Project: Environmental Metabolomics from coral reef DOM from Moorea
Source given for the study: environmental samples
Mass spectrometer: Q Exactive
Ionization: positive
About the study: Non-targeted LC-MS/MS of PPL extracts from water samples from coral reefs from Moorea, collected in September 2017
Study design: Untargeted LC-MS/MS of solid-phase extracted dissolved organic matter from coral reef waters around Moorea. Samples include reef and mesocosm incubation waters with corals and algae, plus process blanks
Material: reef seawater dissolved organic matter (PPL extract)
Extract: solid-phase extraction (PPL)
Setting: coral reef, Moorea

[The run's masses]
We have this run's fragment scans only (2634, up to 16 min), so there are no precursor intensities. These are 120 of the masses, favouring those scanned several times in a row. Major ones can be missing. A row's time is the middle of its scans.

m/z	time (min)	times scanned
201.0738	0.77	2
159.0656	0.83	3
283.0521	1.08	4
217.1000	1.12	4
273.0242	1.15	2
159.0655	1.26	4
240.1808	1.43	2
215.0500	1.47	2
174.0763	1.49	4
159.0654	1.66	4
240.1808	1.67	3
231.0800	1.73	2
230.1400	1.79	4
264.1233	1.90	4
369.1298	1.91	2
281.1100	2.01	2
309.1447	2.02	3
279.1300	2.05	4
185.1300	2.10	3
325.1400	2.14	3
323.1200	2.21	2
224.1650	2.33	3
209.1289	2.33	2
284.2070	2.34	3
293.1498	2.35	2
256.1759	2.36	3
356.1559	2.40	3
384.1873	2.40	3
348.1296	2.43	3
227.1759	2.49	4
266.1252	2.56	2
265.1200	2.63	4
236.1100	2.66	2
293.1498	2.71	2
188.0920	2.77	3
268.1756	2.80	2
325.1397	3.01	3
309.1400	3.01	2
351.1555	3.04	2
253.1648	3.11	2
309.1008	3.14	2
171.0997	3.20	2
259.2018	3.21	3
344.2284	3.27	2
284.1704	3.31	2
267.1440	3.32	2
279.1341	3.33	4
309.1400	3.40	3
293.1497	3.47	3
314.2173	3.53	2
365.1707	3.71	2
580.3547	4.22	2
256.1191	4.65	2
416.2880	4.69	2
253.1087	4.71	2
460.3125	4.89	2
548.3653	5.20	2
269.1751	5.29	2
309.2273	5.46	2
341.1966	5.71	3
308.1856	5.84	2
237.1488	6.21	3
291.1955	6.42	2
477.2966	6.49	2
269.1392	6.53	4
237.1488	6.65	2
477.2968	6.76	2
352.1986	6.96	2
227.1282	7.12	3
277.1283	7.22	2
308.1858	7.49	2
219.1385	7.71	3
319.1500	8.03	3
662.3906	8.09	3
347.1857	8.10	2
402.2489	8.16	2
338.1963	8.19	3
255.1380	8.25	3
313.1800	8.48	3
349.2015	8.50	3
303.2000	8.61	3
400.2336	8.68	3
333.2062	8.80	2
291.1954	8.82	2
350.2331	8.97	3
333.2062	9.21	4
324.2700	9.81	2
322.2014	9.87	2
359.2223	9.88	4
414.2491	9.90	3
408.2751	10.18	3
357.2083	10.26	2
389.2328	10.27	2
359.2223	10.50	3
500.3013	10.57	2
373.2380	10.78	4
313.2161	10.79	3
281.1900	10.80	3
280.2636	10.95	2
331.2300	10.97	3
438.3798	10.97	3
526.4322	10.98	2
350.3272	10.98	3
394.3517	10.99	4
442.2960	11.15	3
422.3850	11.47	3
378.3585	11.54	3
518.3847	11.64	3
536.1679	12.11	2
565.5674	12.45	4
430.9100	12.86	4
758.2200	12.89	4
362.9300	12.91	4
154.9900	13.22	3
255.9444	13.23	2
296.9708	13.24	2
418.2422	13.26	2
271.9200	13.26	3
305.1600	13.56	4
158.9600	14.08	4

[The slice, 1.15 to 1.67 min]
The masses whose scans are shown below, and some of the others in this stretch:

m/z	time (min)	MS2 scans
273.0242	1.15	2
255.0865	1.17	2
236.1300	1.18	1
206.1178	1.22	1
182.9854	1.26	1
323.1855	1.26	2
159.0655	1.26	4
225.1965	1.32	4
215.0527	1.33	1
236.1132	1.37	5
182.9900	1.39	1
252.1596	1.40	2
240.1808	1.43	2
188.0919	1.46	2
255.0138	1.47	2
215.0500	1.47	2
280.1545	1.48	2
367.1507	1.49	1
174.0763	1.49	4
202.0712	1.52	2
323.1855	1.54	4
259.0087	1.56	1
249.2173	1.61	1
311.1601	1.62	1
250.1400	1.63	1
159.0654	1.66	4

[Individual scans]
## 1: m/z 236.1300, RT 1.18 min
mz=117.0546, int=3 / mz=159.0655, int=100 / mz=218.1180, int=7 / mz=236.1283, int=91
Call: Tentative composition C13H18NO3+.

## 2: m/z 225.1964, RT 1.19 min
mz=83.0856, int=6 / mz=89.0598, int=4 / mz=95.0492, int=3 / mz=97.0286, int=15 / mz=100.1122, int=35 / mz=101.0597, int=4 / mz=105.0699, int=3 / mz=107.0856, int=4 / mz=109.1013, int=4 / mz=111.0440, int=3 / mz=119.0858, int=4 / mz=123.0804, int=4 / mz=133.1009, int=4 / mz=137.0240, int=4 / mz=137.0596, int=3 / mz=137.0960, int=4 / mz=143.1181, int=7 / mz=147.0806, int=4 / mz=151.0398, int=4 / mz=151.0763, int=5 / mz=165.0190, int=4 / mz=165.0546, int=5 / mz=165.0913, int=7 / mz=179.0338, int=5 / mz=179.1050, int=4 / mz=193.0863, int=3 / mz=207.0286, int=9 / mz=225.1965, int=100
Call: Tentatively Dicyclohexylurea, O=C(NC1CCCCC1)NC1CCCCC1 or a related isomer (C13H24N2O, [M+H]+).

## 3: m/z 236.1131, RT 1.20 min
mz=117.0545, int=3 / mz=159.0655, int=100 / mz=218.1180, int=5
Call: Likely triacetin, CC(=O)OCC(COC(C)=O)OC(C)=O (C9H14O6, [M+NH4]+).
Chance of each structure for C9H14O6 [M+NH4]+: triacetin, CC(=O)OCC(COC(C)=O)OC(C)=O, p=81% | 1,1-diacetyloxypropan-2-yl acetate, CC(=O)OC(C)C(OC(C)=O)OC(C)=O, p=4% | other, p=15%
Annotated peaks: 159.0655 C7H11O4+ (C2H7NO2 lost)

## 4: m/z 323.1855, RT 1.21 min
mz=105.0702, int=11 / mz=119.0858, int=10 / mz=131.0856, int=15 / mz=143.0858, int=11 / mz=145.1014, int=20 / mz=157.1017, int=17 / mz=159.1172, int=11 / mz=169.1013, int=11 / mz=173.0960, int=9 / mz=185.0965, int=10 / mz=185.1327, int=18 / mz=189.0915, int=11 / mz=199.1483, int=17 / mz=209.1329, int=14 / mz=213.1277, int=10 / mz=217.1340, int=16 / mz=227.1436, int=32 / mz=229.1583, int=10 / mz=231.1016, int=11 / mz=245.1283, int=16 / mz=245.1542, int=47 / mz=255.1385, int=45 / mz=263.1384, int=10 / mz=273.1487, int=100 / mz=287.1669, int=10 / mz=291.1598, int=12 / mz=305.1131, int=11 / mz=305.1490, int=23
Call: Likely formula C18H26O5 ([M+H]+, ion C18H27O5+).
Annotated peaks: 105.0702 C8H9+ | 119.0858 C9H11+ | 143.0858 C11H11+ | 157.1017 C12H13+ | 159.1172 C12H15+ | 169.1013 C13H13+ | 173.0960 C12H13O+ | 185.1327 C14H17+ | 189.0915 C12H13O2+ | 199.1483 C15H19+ | 209.1329 C16H17+ | 213.1277 C15H17O+ | 227.1436 C16H19O+ | 229.1583 C16H21O+ (C2H6O4 lost) | 245.1542 C16H21O2+ (C2H6O3 lost) | 255.1385 C17H19O2+ | 273.1487 C17H21O3+ | 291.1598 C17H23O4+ (CH4O lost)

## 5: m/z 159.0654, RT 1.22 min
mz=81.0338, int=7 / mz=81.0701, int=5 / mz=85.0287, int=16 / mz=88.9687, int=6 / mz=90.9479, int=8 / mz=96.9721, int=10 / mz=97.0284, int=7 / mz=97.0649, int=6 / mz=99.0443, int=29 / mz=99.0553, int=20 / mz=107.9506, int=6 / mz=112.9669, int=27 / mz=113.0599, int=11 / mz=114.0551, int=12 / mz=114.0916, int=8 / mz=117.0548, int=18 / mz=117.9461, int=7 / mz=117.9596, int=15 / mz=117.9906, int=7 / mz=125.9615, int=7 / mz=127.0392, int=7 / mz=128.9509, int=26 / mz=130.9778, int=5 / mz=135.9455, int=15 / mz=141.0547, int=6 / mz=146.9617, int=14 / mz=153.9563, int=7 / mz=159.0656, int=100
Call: The ion is C7H11O4+. May be an in-source fragment.

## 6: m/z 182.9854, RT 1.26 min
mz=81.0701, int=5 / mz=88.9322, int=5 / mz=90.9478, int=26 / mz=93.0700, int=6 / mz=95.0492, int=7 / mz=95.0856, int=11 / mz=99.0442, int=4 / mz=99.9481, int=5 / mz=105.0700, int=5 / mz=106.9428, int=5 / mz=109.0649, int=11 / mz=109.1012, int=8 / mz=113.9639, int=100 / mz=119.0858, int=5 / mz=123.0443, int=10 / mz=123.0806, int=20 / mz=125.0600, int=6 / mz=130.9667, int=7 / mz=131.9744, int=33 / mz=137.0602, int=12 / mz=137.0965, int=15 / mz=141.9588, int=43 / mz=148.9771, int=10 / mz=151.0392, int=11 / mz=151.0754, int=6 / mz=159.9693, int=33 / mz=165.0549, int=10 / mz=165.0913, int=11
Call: Likely iron adduct ion: FeC5H7N2O2+. A better scan would help confirm this.

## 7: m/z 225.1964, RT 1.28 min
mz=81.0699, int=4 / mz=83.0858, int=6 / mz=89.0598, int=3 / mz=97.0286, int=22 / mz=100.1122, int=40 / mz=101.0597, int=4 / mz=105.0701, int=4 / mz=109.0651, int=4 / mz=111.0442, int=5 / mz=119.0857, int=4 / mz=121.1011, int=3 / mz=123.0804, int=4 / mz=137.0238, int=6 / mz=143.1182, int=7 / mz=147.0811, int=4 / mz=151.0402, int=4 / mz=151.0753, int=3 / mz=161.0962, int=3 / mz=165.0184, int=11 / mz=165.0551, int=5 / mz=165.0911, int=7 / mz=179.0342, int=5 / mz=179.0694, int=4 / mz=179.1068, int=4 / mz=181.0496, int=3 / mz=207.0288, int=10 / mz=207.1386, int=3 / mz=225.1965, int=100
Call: Tentatively Dicyclohexylurea, O=C(NC1CCCCC1)NC1CCCCC1 or a related isomer (C13H24N2O, [M+H]+).

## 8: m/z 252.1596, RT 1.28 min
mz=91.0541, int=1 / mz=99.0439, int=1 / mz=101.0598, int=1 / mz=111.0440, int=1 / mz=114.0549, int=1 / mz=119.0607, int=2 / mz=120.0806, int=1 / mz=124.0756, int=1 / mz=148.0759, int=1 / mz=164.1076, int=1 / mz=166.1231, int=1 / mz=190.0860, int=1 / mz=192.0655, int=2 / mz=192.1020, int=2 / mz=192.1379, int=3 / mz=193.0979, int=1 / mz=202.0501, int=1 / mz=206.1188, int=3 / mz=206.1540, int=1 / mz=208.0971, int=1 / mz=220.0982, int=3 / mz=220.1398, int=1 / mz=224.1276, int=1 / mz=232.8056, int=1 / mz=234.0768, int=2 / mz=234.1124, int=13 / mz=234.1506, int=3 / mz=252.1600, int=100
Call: Tentative composition C14H22NO3+.

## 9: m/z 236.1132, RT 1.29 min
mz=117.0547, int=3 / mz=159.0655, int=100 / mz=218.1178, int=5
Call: Likely triacetin, CC(=O)OCC(COC(C)=O)OC(C)=O (C9H14O6, [M+NH4]+).
Chance of each structure for C9H14O6 [M+NH4]+: triacetin, CC(=O)OCC(COC(C)=O)OC(C)=O, p=82% | 1,1-diacetyloxypropan-2-yl acetate, CC(=O)OC(C)C(OC(C)=O)OC(C)=O, p=4% | other, p=14%
Annotated peaks: 159.0655 C7H11O4+ (C2H7NO2 lost)

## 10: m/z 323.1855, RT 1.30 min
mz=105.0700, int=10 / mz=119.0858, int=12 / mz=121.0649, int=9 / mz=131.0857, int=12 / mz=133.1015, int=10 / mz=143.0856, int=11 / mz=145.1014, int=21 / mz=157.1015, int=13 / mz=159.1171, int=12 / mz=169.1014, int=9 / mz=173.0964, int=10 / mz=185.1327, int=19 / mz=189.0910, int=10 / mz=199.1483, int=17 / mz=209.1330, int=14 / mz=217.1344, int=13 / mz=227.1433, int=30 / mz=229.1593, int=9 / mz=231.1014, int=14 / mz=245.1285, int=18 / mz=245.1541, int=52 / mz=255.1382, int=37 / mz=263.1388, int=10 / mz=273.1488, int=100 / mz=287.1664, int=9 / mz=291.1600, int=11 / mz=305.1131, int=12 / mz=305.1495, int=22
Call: Likely formula C18H26O5 ([M+H]+, ion C18H27O5+).
Annotated peaks: 105.0700 C8H9+ | 119.0858 C9H11+ | 121.0649 C8H9O+ | 133.1015 C10H13+ | 143.0856 C11H11+ | 157.1015 C12H13+ | 159.1171 C12H15+ | 169.1014 C13H13+ | 173.0964 C12H13O+ | 185.1327 C14H17+ | 189.0910 C12H13O2+ | 199.1483 C15H19+ | 209.1330 C16H17+ | 227.1433 C16H19O+ | 229.1593 C16H21O+ (C2H6O4 lost) | 245.1541 C16H21O2+ (C2H6O3 lost) | 255.1382 C17H19O2+ | 273.1488 C17H21O3+ | 291.1600 C17H23O4+ (CH4O lost)

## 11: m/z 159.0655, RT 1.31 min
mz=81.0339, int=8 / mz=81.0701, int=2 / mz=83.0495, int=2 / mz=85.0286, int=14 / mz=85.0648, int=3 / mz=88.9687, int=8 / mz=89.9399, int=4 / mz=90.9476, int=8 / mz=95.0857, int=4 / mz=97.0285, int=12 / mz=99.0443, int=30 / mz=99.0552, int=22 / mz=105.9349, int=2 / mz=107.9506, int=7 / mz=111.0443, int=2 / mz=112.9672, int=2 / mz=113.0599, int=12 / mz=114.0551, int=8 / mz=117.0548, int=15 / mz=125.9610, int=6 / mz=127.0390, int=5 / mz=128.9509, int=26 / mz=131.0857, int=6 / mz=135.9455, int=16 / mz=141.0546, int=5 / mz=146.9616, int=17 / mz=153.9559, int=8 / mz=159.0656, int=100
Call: The ion is C7H11O4+. May be an in-source fragment.

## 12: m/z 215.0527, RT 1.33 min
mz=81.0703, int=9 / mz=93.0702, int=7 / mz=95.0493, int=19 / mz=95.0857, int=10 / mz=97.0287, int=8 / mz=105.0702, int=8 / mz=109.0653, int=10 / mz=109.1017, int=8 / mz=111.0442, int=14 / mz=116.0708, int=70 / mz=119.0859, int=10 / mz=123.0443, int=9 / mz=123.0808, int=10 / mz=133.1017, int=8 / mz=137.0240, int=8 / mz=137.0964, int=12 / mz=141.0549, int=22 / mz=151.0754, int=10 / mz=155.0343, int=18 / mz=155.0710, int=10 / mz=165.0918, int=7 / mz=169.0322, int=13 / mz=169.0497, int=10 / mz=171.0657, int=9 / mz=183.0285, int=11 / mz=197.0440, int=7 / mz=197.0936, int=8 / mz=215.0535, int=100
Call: Tentative composition C7H12NaO6+. The call may need more than this one scan.

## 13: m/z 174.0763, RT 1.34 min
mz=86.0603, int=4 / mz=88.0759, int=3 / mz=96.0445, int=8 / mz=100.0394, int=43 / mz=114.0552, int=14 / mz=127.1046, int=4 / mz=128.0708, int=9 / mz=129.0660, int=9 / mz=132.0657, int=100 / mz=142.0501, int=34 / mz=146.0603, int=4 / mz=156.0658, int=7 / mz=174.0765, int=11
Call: Likely formula C7H11NO4 ([M+H]+, ion C7H12NO4+).
Annotated peaks: 96.0445 C5H6NO+ (C2H6O3 lost) | 100.0394 C4H6NO2+ (C3H6O2 lost) | 114.0552 C5H8NO2+ (C2H4O2 lost) | 128.0708 C6H10NO2+ (CH2O2 lost) | 132.0657 C5H10NO3+ (C2H2O lost) | 142.0501 C6H8NO3+ (CH4O lost) | 156.0658 C7H10NO3+ (H2O lost) | 174.0765 C7H12NO4+ precursor

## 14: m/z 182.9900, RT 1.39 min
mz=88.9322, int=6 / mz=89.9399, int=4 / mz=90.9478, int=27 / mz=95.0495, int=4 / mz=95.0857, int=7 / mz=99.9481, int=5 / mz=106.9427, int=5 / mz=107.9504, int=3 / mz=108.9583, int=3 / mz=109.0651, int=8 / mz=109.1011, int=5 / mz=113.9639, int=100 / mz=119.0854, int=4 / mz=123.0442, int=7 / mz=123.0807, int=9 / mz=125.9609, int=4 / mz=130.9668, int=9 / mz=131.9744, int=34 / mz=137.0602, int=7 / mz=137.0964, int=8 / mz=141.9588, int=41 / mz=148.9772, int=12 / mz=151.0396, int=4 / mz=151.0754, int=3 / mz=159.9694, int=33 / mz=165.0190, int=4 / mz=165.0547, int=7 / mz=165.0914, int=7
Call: Reads as inorganic or metal-containing ion.

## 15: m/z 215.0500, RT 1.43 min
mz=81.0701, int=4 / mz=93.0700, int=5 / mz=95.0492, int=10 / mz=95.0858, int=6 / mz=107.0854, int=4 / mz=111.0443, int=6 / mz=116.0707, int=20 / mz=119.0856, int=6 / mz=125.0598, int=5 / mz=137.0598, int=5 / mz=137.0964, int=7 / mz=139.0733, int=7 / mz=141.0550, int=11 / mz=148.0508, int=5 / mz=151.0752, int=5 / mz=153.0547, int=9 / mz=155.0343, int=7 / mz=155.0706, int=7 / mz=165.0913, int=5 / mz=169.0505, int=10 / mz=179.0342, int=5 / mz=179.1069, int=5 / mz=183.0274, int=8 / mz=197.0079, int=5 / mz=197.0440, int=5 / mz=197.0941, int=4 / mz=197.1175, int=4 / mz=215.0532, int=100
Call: Small ions: 155.0706 C8H11O3+, 153.0547 C8H9O3+, 141.0550 C7H9O3+, 125.0598 C7H9O2+, 116.0707 C5H10NO2+, 111.0443 C6H7O2+, 95.0858 C7H11+, 95.0492 C6H7O+, 93.0700 C7H9+, 81.0701 C6H9+.

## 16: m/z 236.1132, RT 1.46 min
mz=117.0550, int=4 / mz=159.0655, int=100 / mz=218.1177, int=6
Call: Likely triacetin, CC(=O)OCC(COC(C)=O)OC(C)=O (C9H14O6, [M+NH4]+).
Chance of each structure for C9H14O6 [M+NH4]+: triacetin, CC(=O)OCC(COC(C)=O)OC(C)=O, p=81% | 1,1-diacetyloxypropan-2-yl acetate, CC(=O)OC(C)C(OC(C)=O)OC(C)=O, p=4% | other, p=15%
Annotated peaks: 159.0655 C7H11O4+ (C2H7NO2 lost)

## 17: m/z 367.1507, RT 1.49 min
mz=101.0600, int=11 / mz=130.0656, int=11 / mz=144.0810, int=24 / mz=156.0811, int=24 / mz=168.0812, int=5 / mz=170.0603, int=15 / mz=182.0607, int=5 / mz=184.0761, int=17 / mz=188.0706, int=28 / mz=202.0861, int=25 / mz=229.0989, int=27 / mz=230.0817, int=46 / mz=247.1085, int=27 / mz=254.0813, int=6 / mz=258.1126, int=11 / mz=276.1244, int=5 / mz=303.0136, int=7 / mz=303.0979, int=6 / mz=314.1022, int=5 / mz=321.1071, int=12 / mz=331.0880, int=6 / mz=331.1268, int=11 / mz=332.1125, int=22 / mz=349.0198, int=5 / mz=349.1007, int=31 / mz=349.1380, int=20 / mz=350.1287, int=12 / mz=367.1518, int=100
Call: Mass differences fit H2O + NH3 to 332.1125. Small ions: 156.0811 C11H10N+, 144.0810 C10H10N+, 130.0656 C9H8N+, 101.0600 C5H9O2+.

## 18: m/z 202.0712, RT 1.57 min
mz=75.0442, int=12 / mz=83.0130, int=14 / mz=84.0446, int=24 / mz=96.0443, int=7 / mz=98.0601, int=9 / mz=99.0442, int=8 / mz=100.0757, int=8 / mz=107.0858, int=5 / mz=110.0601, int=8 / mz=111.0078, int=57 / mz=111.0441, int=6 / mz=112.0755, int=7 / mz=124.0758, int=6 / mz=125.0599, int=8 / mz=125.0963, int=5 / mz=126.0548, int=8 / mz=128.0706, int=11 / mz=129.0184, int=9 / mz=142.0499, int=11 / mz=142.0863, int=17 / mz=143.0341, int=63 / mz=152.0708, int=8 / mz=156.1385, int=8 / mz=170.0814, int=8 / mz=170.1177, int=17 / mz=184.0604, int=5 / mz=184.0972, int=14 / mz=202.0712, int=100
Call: The ion is C8H12NO5+.
Annotated peaks: 75.0442 C3H7O2+ | 83.0130 C4H3O2+ | 84.0446 C4H6NO+ | 96.0443 C5H6NO+ | 98.0601 C5H8NO+ | 99.0442 C5H7O2+ | 100.0757 C5H10NO+ | 110.0601 C6H8NO+ (C2H4O4 lost) | 111.0078 C5H3O3+ (C3H9NO2 lost) | 111.0441 C6H7O2+ (C2H5NO3 lost) | 112.0755 C6H10NO+ (C2H2O4 lost) | 124.0758 C7H10NO+ (CH2O4 lost) | 125.0599 C7H9O2+ (CH3NO3 lost) | 126.0548 C6H8NO2+ (C2H4O3 lost) | 128.0706 C6H10NO2+ (C2H2O3 lost) | 129.0184 C5H5O4+ (C3H7NO lost) | 142.0499 C6H8NO3+ (C2H4O2 lost) | 143.0341 C6H7O4+ (C2H5NO lost) | 184.0604 C8H10NO4+ (H2O lost) | 202.0712 C8H12NO5+ precursor

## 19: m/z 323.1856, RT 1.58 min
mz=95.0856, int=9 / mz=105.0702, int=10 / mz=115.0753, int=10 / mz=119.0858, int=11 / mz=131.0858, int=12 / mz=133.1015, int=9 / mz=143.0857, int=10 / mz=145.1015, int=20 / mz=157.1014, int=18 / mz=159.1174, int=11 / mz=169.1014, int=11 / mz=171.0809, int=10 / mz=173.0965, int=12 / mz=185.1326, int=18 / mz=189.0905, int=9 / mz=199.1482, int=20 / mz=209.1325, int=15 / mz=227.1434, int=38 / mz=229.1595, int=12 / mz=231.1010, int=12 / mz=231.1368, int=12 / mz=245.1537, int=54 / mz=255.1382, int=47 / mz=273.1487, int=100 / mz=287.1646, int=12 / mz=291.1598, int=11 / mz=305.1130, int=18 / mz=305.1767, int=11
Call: Likely formula C18H26O5 ([M+H]+, ion C18H27O5+).
Annotated peaks: 95.0856 C7H11+ | 105.0702 C8H9+ | 115.0753 C6H11O2+ | 119.0858 C9H11+ | 133.1015 C10H13+ | 143.0857 C11H11+ | 157.1014 C12H13+ | 159.1174 C12H15+ | 169.1014 C13H13+ | 171.0809 C12H11O+ | 173.0965 C12H13O+ | 185.1326 C14H17+ | 189.0905 C12H13O2+ | 199.1482 C15H19+ | 209.1325 C16H17+ | 227.1434 C16H19O+ | 229.1595 C16H21O+ (C2H6O4 lost) | 245.1537 C16H21O2+ (C2H6O3 lost) | 255.1382 C17H19O2+ | 273.1487 C17H21O3+ | 287.1646 C18H23O3+ (2 H2O lost) | 291.1598 C17H23O4+ (CH4O lost)

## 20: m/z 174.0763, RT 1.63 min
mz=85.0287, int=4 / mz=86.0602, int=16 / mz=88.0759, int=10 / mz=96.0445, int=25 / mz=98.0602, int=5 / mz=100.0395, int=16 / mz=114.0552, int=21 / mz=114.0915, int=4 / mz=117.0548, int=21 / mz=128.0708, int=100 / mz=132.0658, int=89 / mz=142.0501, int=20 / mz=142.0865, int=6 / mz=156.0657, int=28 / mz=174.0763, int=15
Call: Likely formula C7H11NO4 ([M+H]+, ion C7H12NO4+). Likely class: Carboxylic acids and derivatives.
Annotated peaks: 86.0602 C4H8NO+ (C3H4O3 lost) | 88.0759 C4H10NO+ (C3H2O3 lost) | 96.0445 C5H6NO+ (C2H6O3 lost) | 98.0602 C5H8NO+ (C2H4O3 lost) | 100.0395 C4H6NO2+ (C3H6O2 lost) | 114.0552 C5H8NO2+ (C2H4O2 lost) | 117.0548 C5H9O3+ (C2H3NO lost) | 128.0708 C6H10NO2+ (CH2O2 lost) | 132.0658 C5H10NO3+ (C2H2O lost) | 142.0501 C6H8NO3+ (CH4O lost) | 156.0657 C7H10NO3+ (H2O lost) | 174.0763 C7H12NO4+ precursor

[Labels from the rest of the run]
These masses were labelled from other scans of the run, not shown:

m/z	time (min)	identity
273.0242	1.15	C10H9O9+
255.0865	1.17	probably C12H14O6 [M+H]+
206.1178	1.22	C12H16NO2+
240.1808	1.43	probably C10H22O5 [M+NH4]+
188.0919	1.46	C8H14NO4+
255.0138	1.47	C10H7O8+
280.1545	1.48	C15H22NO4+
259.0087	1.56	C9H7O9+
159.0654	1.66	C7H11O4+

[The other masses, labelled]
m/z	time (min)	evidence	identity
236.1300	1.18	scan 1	tentatively C13H18NO3+
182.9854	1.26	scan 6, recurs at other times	probably an iron adduct ion (perhaps background, or a peak's tail)
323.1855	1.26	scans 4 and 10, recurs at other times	probably C18H26O5 [M+H]+ (perhaps background, or a peak's tail)
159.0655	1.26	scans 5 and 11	probably C7H11O4+
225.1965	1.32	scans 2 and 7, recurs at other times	tentatively Dicyclohexylurea or an isomer, C13H24N2O [M+H]+, usually a lab contaminant (perhaps background, or a peak's tail)
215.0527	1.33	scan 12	tentatively C7H12NaO6+
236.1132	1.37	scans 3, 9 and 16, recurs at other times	likely triacetin, C9H14O6 [M+NH4]+ (perhaps background, or a peak's tail)
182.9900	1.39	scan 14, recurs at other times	probably an inorganic or metal-containing ion (perhaps background, or a peak's tail)
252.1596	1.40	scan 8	tentatively C14H22NO3+
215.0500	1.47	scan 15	no label
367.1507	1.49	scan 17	no label
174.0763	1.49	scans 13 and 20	probably C7H11NO4 [M+H]+
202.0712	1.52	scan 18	C8H12NO5+
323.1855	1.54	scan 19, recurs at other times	probably C18H26O5 [M+H]+ (perhaps background, or a peak's tail)
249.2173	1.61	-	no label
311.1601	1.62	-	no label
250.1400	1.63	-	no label